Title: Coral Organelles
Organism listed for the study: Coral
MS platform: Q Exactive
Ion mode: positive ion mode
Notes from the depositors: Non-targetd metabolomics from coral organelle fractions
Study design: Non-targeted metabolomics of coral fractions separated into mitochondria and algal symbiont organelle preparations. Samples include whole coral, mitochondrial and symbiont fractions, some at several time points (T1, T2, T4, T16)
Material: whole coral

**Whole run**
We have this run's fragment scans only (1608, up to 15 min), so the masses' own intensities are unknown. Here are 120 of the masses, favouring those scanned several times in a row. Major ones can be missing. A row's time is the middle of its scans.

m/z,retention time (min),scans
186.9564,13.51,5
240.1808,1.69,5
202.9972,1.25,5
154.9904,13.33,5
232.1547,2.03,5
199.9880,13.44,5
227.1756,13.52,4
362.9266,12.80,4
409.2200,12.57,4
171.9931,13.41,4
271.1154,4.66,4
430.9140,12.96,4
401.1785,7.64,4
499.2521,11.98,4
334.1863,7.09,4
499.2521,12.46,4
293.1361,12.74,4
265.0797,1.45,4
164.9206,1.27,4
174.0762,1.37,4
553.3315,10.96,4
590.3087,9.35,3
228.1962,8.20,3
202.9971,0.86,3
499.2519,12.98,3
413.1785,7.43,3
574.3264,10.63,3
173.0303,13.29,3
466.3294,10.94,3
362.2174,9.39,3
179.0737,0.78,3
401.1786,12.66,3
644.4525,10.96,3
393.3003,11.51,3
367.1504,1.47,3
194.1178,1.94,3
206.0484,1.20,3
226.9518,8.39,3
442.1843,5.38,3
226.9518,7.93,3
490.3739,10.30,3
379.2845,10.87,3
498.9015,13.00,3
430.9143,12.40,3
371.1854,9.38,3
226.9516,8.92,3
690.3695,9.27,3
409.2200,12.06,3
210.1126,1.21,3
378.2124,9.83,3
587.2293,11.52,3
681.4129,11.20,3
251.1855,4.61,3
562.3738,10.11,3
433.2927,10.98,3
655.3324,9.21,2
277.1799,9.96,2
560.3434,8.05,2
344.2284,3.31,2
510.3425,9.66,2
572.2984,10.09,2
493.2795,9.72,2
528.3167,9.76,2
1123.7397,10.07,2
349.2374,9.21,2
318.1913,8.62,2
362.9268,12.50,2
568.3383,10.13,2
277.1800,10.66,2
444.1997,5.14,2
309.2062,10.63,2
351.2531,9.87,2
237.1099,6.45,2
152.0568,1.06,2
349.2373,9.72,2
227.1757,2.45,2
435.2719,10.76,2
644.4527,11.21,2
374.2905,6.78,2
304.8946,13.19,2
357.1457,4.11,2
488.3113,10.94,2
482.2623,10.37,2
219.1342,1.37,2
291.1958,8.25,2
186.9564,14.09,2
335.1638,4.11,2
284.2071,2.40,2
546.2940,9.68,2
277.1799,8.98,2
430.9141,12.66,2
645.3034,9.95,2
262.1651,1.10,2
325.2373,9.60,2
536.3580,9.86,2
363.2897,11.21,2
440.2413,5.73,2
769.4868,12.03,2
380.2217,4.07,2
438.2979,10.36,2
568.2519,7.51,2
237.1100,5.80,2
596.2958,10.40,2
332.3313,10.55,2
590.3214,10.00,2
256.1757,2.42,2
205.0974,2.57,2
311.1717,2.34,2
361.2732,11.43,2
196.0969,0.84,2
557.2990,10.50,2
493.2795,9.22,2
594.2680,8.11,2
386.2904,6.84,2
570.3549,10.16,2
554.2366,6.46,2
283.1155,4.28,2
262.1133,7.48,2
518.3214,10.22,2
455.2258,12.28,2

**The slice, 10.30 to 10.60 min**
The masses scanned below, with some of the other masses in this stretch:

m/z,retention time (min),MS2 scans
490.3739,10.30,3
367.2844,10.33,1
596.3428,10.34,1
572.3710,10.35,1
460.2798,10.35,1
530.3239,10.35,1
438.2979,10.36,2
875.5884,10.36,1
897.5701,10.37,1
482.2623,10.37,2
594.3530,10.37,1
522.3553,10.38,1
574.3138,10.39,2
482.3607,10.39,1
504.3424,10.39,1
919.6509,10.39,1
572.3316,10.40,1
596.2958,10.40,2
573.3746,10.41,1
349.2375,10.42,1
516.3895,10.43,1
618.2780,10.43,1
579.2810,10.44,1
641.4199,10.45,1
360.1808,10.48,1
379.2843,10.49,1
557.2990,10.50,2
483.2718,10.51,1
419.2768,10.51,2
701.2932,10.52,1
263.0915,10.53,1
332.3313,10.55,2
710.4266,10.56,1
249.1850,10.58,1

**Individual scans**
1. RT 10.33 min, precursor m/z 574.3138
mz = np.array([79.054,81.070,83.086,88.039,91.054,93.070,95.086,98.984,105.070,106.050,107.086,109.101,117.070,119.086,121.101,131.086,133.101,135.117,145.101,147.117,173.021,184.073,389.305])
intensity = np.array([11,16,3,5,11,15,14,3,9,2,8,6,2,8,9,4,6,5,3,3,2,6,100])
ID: Composition C28H49NO9P+; not identified further. Likely class: Glycerophospholipids.
Fragment ions: 389.305: C25H41O3+ | 184.073: C5H15NO4P+ | 135.117: C10H15+ | 133.101: C10H13+ | 121.101: C9H13+ | 119.086: C9H11+ | 109.101: C8H13+ | 107.086: C8H11+ | 105.070: C8H9+ | 95.086: C7H11+ | 93.070: C7H9+ | 91.054: C7H7+ | 88.039: C3H6NO2+ | 81.070: C6H9+ | 79.054: C6H7+

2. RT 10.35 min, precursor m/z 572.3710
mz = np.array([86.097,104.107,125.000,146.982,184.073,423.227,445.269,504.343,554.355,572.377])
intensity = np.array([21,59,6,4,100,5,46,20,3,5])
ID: [M+H]+ of LPC 22:4, C30H54NO7P.
Fragment ions: 572.377: C30H55NO7P+ precursor | 184.073: C5H15NO4P+ | 125.000: C2H6O4P+ | 104.107: C5H14NO+ | 86.097: C5H12N+

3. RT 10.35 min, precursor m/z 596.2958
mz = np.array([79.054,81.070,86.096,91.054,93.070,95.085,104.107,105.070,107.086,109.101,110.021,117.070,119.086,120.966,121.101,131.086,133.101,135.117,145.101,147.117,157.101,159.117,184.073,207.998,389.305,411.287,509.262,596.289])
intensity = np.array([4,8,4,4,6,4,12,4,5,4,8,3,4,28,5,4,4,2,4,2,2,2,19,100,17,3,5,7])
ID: A weak lead: LPS 22:4, C28H48NO9P, [M+Na]+.
Fragment ions: 389.305: C25H41O3+ | 207.998: C3H8NNaO6P+ | 121.101: C9H13+ | 119.086: C9H11+ | 110.021: C3H5NNaO2+ | 107.086: C8H11+ | 105.070: C8H9+ | 104.107: C5H14NO+ | 95.085: C7H11+ | 93.070: C7H9+ | 91.054: C7H7+ | 81.070: C6H9+

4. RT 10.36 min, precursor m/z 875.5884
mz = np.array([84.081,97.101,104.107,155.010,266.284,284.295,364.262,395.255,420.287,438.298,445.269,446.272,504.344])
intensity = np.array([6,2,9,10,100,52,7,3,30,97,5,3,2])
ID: Ion formula probably C42H89N2O12P2+.
Fragment ions: 445.269: C25H37N2O5+ | 438.298: C21H45NO6P+ | 420.287: C21H43NO5P+ | 364.262: C18H39NO4P+ | 284.295: C18H38NO+ | 266.284: C18H36N+ | 155.010: C3H8O5P+ | 104.107: C5H14NO+ | 84.081: C5H10N+

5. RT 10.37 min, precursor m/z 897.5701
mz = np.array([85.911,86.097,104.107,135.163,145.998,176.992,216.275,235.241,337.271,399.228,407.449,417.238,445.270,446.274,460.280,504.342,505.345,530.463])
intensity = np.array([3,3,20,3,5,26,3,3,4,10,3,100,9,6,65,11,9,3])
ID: A weak lead: LPE O-16:1, C21H44NO6P, [2M+Na]+. This ion alone may not settle the call.
Fragment ions: 505.345: C23H50N2NaO8+ | 504.342: C24H52NNaO6P+ | 460.280: C21H44NNaO6P+ | 176.992: C3H7NaO5P+ | 145.998: C2H6NNaO3P+ | 104.107: C5H14NO+

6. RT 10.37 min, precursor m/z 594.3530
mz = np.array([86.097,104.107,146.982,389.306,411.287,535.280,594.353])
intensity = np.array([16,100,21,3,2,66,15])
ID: Comes out with scan 2, and the two masses fit one molecule, C30H54NO7P, as [M+H]+ there and [M+Na]+ here. A weak lead: LPC 22:4, C30H54NO7P, [M+Na]+.
Fragment ions: 594.353: C30H54NNaO7P+ precursor | 535.280: C27H45NaO7P+ | 146.982: C2H5NaO4P+ | 104.107: C5H14NO+ | 86.097: C5H12N+

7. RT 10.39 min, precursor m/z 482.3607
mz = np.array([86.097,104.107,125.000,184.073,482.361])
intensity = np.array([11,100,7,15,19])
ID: Probably LPC O-16:0, C24H52NO6P, as [M+H]+.
Fragment ions: 482.361: C24H53NO6P+ precursor | 184.073: C5H15NO4P+ | 125.000: C2H6O4P+ | 104.107: C5H14NO+ | 86.097: C5H12N+

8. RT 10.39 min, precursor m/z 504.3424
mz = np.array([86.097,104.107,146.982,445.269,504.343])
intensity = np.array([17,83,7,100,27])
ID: Elutes with scan 7, and the two masses fit one molecule, C24H52NO6P, as [M+H]+ there and [M+Na]+ here. A weak lead: LPC O-16:0, C24H52NO6P, [M+Na]+.
Fragment ions: 504.343: C24H52NNaO6P+ precursor | 445.269: C21H43NaO6P+ | 146.982: C2H5NaO4P+ | 104.107: C5H14NO+ | 86.097: C5H12N+

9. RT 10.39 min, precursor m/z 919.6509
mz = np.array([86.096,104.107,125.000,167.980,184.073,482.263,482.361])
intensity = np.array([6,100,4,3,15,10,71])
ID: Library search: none. No confident formula. By mass alone: 104.107 C5H14NO+, 86.096 C5H12N+.

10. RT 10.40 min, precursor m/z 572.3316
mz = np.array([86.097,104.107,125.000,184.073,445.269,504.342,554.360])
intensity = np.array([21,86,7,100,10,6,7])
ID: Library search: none. Ranked ion formulas (unconfirmed): C27H52NNaO8P+ 0.21. By mass alone: 104.107 C5H14NO+, 86.097 C5H12N+.

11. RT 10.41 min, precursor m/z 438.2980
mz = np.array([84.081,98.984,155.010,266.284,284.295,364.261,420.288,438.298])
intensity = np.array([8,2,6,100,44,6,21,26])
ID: Comes out with scan 5, and the two masses fit one molecule, C21H44NO6P, as [2M+Na]+ there and [M+H]+ here. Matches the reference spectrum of LPE O-16:1: C21H44NO6P, ion [M+H]+.
Fragment ions: 438.298: C21H45NO6P+ precursor | 420.288: C21H43NO5P+ | 364.261: C18H39NO4P+ | 284.295: C18H38NO+ | 266.284: C18H36N+ | 155.010: C3H8O5P+ | 98.984: H4O4P+ | 84.081: C5H10N+

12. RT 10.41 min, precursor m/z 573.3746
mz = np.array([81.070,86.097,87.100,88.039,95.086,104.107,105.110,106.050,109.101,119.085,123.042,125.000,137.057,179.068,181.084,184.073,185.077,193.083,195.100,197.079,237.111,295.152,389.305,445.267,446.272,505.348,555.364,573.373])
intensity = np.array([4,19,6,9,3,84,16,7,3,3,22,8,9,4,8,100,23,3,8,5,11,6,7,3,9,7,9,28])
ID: Probably LPC 22:4, C30H54NO7P, as [M+H]+. What was isolated is the M+1 isotope of that ion.

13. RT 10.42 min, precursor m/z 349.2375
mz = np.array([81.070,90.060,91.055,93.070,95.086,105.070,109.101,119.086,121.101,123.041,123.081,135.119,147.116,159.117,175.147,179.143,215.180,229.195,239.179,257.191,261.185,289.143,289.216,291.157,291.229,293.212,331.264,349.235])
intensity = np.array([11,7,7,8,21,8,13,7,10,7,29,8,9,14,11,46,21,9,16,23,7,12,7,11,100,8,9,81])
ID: Composition C21H33O4+; not identified further.
Fragment ions: 349.235: C21H33O4+ precursor | 293.212: C18H29O3+ | 289.216: C19H29O2+ | 261.185: C17H25O2+ | 257.191: C18H25O+ | 239.179: C18H23+ | 229.195: C17H25+ | 215.180: C16H23+ | 179.143: C12H19O+ | 175.147: C13H19+ | 159.117: C12H15+ | 147.116: C11H15+ | 123.081: C8H11O+ | 121.101: C9H13+ | 119.086: C9H11+ | 109.101: C8H13+ | 105.070: C8H9+ | 95.086: C7H11+ | 93.070: C7H9+ | 91.055: C7H7+ | 81.070: C6H9+
Possible structures for C21H32O4 [M+H]+ (probability): 0.18 Alfadolone, CC12CC(=O)C3C(CCC4CC(O)CCC43C)C1CCC2C(=O)CO | 0.82 something else

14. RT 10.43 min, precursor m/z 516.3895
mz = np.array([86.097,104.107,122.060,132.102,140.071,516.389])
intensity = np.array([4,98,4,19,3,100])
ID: Tentatively LDGCC 18:1, CCCCCCCCC=CCCCCCCCC(=O)OCC(O)COC(OCC[N+](C)(C)C)C(=O)[O-] or a related isomer (C28H53NO7, [M+H]+).
Fragment ions: 516.389: C28H54NO7+ precursor | 132.102: C6H14NO2+ | 122.060: C7H8NO+ | 104.107: C5H14NO+

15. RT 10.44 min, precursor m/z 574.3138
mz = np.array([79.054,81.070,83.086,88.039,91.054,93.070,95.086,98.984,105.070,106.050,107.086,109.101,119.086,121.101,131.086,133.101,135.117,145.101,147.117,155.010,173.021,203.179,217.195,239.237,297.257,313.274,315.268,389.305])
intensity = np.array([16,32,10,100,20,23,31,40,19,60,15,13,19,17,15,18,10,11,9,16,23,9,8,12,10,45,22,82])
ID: Comes out with scan 3, and the two masses fit one molecule, C28H48NO9P, as [M+Na]+ there and [M+H]+ here. A weak lead: LPS 22:4, C28H48NO9P, [M+H]+.
Fragment ions: 389.305: C25H41O3+ | 315.268: C22H35O+ | 313.274: C19H37O3+ | 297.257: C22H33+ | 239.237: C16H31O+ | 217.195: C16H25+ | 203.179: C15H23+ | 173.021: C3H10O6P+ | 155.010: C3H8O5P+ | 147.117: C11H15+ | 145.101: C11H13+ | 135.117: C10H15+ | 133.101: C10H13+ | 131.086: C10H11+ | 121.101: C9H13+ | 119.086: C9H11+ | 109.101: C8H13+ | 107.086: C8H11+ | 106.050: C3H8NO3+ | 105.070: C8H9+ | 98.984: H4O4P+ | 95.086: C7H11+ | 93.070: C7H9+ | 91.054: C7H7+ | 88.039: C3H6NO2+ | 83.086: C6H11+ | 81.070: C6H9+ | 79.054: C6H7+

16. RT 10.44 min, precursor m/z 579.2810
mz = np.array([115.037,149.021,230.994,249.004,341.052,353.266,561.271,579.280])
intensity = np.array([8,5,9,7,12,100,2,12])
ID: Probably SQMG 16:0, C25H48O11S, as [M+Na]+.
Fragment ions: 579.280: C25H48NaO11S+ precursor | 353.266: C19H38NaO4+ | 341.052: C9H18NaO10S+ | 249.004: C6H10NaO7S+ | 115.037: C3H8NaO3+

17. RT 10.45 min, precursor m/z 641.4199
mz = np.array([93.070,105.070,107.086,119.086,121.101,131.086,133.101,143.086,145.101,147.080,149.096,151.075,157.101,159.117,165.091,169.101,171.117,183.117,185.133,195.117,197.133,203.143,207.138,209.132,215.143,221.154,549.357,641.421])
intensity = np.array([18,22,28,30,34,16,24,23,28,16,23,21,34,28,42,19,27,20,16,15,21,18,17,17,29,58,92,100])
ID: Composition C42H57O5+; not identified further.
Fragment ions: 641.421: C42H57O5+ precursor | 549.357: C35H49O5+ | 221.154: C14H21O2+ | 215.143: C15H19O+ | 209.132: C16H17+ | 207.138: C13H19O2+ | 203.143: C14H19O+ | 197.133: C15H17+ | 195.117: C15H15+ | 185.133: C14H17+ | 183.117: C14H15+ | 171.117: C13H15+ | 169.101: C13H13+ | 165.091: C10H13O2+ | 159.117: C12H15+ | 157.101: C12H13+ | 151.075: C9H11O2+ | 149.096: C10H13O+ | 147.080: C10H11O+ | 145.101: C11H13+ | 143.086: C11H11+ | 133.101: C10H13+ | 131.086: C10H11+ | 121.101: C9H13+ | 119.086: C9H11+ | 107.086: C8H11+ | 105.070: C8H9+ | 93.070: C7H9+
Possible structures for C42H58O6 [M+H-H2O]+ (probability): 0.23 Fucoxanthin, CC(=O)OC1CC(C)(C)C(=C=CC(C)=CC=CC(C)=CC=CC=C(C)C=CC=C(C)C(=O)CC23OC2(C)CC(O)CC3(C)C)C(C)(O)C1 | 0.77 something else

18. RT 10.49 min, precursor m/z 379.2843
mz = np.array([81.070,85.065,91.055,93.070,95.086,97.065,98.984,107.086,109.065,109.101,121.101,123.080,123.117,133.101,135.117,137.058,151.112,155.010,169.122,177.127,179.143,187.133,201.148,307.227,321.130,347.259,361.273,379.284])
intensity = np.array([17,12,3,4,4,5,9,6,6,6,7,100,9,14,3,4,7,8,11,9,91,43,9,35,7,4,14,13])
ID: Composition C23H39O4+; not identified further.
Fragment ions: 379.284: C23H39O4+ precursor | 361.273: C23H37O3+ | 307.227: C19H31O3+ | 201.148: C11H21O3+ | 187.133: C10H19O3+ | 179.143: C12H19O+ | 177.127: C12H17O+ | 169.122: C10H17O2+ | 151.112: C10H15O+ | 133.101: C10H13+ | 123.117: C9H15+ | 123.080: C8H11O+ | 121.101: C9H13+ | 109.101: C8H13+ | 109.065: C7H9O+ | 107.086: C8H11+ | 97.065: C6H9O+ | 93.070: C7H9+ | 85.065: C5H9O+ | 81.070: C6H9+

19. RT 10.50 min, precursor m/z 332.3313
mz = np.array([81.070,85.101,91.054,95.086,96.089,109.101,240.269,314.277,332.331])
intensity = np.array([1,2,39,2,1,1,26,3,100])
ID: [M]+ of C23H42N: Benzyl-dimethyl-tetradecylammonium, CCCCCCCCCCCCCC[N+](C)(C)Cc1ccccc1, or an isomer much like it.
Fragment ions: 332.331: C23H42N+ precursor | 240.269: C16H34N+ | 95.086: C7H11+ | 91.054: C7H7+

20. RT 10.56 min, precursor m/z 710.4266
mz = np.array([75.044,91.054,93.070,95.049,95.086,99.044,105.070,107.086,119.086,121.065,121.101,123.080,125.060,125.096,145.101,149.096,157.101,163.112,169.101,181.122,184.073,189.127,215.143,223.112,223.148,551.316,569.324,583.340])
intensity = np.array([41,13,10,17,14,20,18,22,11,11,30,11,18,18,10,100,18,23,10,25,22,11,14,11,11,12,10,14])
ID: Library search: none. Ranked ion formulas (unconfirmed): C41H60NO9+ 0.63. The first would be C41H59NO9 as [M+H]+. Assuming C41H60NO9+: fragments: 223.148 C17H19+, 223.112 C16H15O+, 215.143 C15H19O+, 189.127 C13H17O+, 181.122 C11H17O2+, 169.101 C13H13+, 163.112 C11H15O+, 157.101 C12H13+, 149.096 C10H13O+, 145.101 C11H13+, 125.096 C8H13O+, 125.060 C7H9O2+, 123.080 C8H11O+, 121.101 C9H13+, 121.065 C8H9O+, 119.086 C9H11+, 107.086 C8H11+, 105.070 C8H9+, 99.044 C5H7O2+, 95.086 C7H11+, 95.049 C6H7O+, 93.070 C7H9+, 91.054 C7H7+, 75.044 C3H7O2+.

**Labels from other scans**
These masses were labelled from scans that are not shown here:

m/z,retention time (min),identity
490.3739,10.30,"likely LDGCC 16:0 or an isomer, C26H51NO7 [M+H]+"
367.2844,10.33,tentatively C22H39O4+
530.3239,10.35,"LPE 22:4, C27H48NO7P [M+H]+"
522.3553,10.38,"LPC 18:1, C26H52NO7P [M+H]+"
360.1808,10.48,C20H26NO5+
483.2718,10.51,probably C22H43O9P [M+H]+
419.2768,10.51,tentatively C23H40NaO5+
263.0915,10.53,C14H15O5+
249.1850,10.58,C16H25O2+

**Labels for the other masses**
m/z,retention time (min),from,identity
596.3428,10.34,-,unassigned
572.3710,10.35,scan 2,"LPC 22:4, C30H54NO7P [M+H]+"
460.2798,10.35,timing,probably [M+Na]+ of the molecule that gives 438.2979 (putatively LPE O-16:1)
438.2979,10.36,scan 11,"putatively LPE O-16:1, C21H44NO6P [M+H]+"
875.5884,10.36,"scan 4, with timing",probably [2M+H]+ of the molecule that gives 438.2979 (putatively LPE O-16:1)
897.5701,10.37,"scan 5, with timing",probably [2M+Na]+ of the molecule that gives 438.2979 (putatively LPE O-16:1)
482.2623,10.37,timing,probably [M+2Na-H]+ of the molecule that gives 438.2979 (putatively LPE O-16:1)
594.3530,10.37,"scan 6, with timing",probably [M+Na]+ of the molecule that gives 572.3710 (LPC 22:4)
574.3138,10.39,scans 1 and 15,"tentatively LPS 22:4, C28H48NO9P [M+H]+"
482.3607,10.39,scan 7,"likely LPC O-16:0, C24H52NO6P [M+H]+"
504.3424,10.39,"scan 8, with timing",probably [M+Na]+ of the molecule that gives 482.3607 (likely LPC O-16:0)
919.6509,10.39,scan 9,unassigned
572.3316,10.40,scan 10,unassigned
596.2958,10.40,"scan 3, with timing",probably [M+Na]+ of the molecule that gives 574.3138 (tentatively LPS 22:4)
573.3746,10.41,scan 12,perhaps an isotope peak of C30H55NO7P+
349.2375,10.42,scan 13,C21H33O4+
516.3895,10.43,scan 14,"tentatively LDGCC 18:1 or an isomer, C28H53NO7 [M+H]+"
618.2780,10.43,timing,probably [M+2Na-H]+ of the molecule that gives 574.3138 (tentatively LPS 22:4)
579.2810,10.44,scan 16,"likely SQMG 16:0, C25H48O11S [M+Na]+"
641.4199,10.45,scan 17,C42H57O5+
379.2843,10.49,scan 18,C23H39O4+
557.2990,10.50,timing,probably [M+H]+ of the molecule that gives 579.2810 (likely SQMG 16:0)
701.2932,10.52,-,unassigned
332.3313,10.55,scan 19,"Benzyl-dimethyl-tetradecylammonium or an isomer, C23H42N [M]+, usually a lab contaminant"
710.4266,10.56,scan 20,unassigned

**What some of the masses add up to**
- At 10.35 min, 2 masses probably come from one molecule, LPC 22:4 (C30H54NO7P): 572.3710 [M+H]+ and 594.3530 [M+Na]+.
- At 10.36 min, 5 masses probably come from one molecule, putatively LPE O-16:1 (C21H44NO6P): 438.2979 [M+H]+, 460.2798 [M+Na]+, 482.2623 [M+2Na-H]+, 875.5884 [2M+H]+ and 897.5701 [2M+Na]+.
- At 10.39 min, 3 masses probably come from one molecule, tentatively LPS 22:4 (C28H48NO9P): 574.3138 [M+H]+, 596.2958 [M+Na]+ and 618.2780 [M+2Na-H]+.
- At 10.39 min, 2 masses probably come from one molecule, likely LPC O-16:0 (C24H52NO6P): 482.3607 [M+H]+ and 504.3424 [M+Na]+.
- At 10.44 min, 2 masses probably come from one molecule, likely SQMG 16:0 (C25H48O11S): 579.2810 [M+Na]+ and 557.2990 [M+H]+.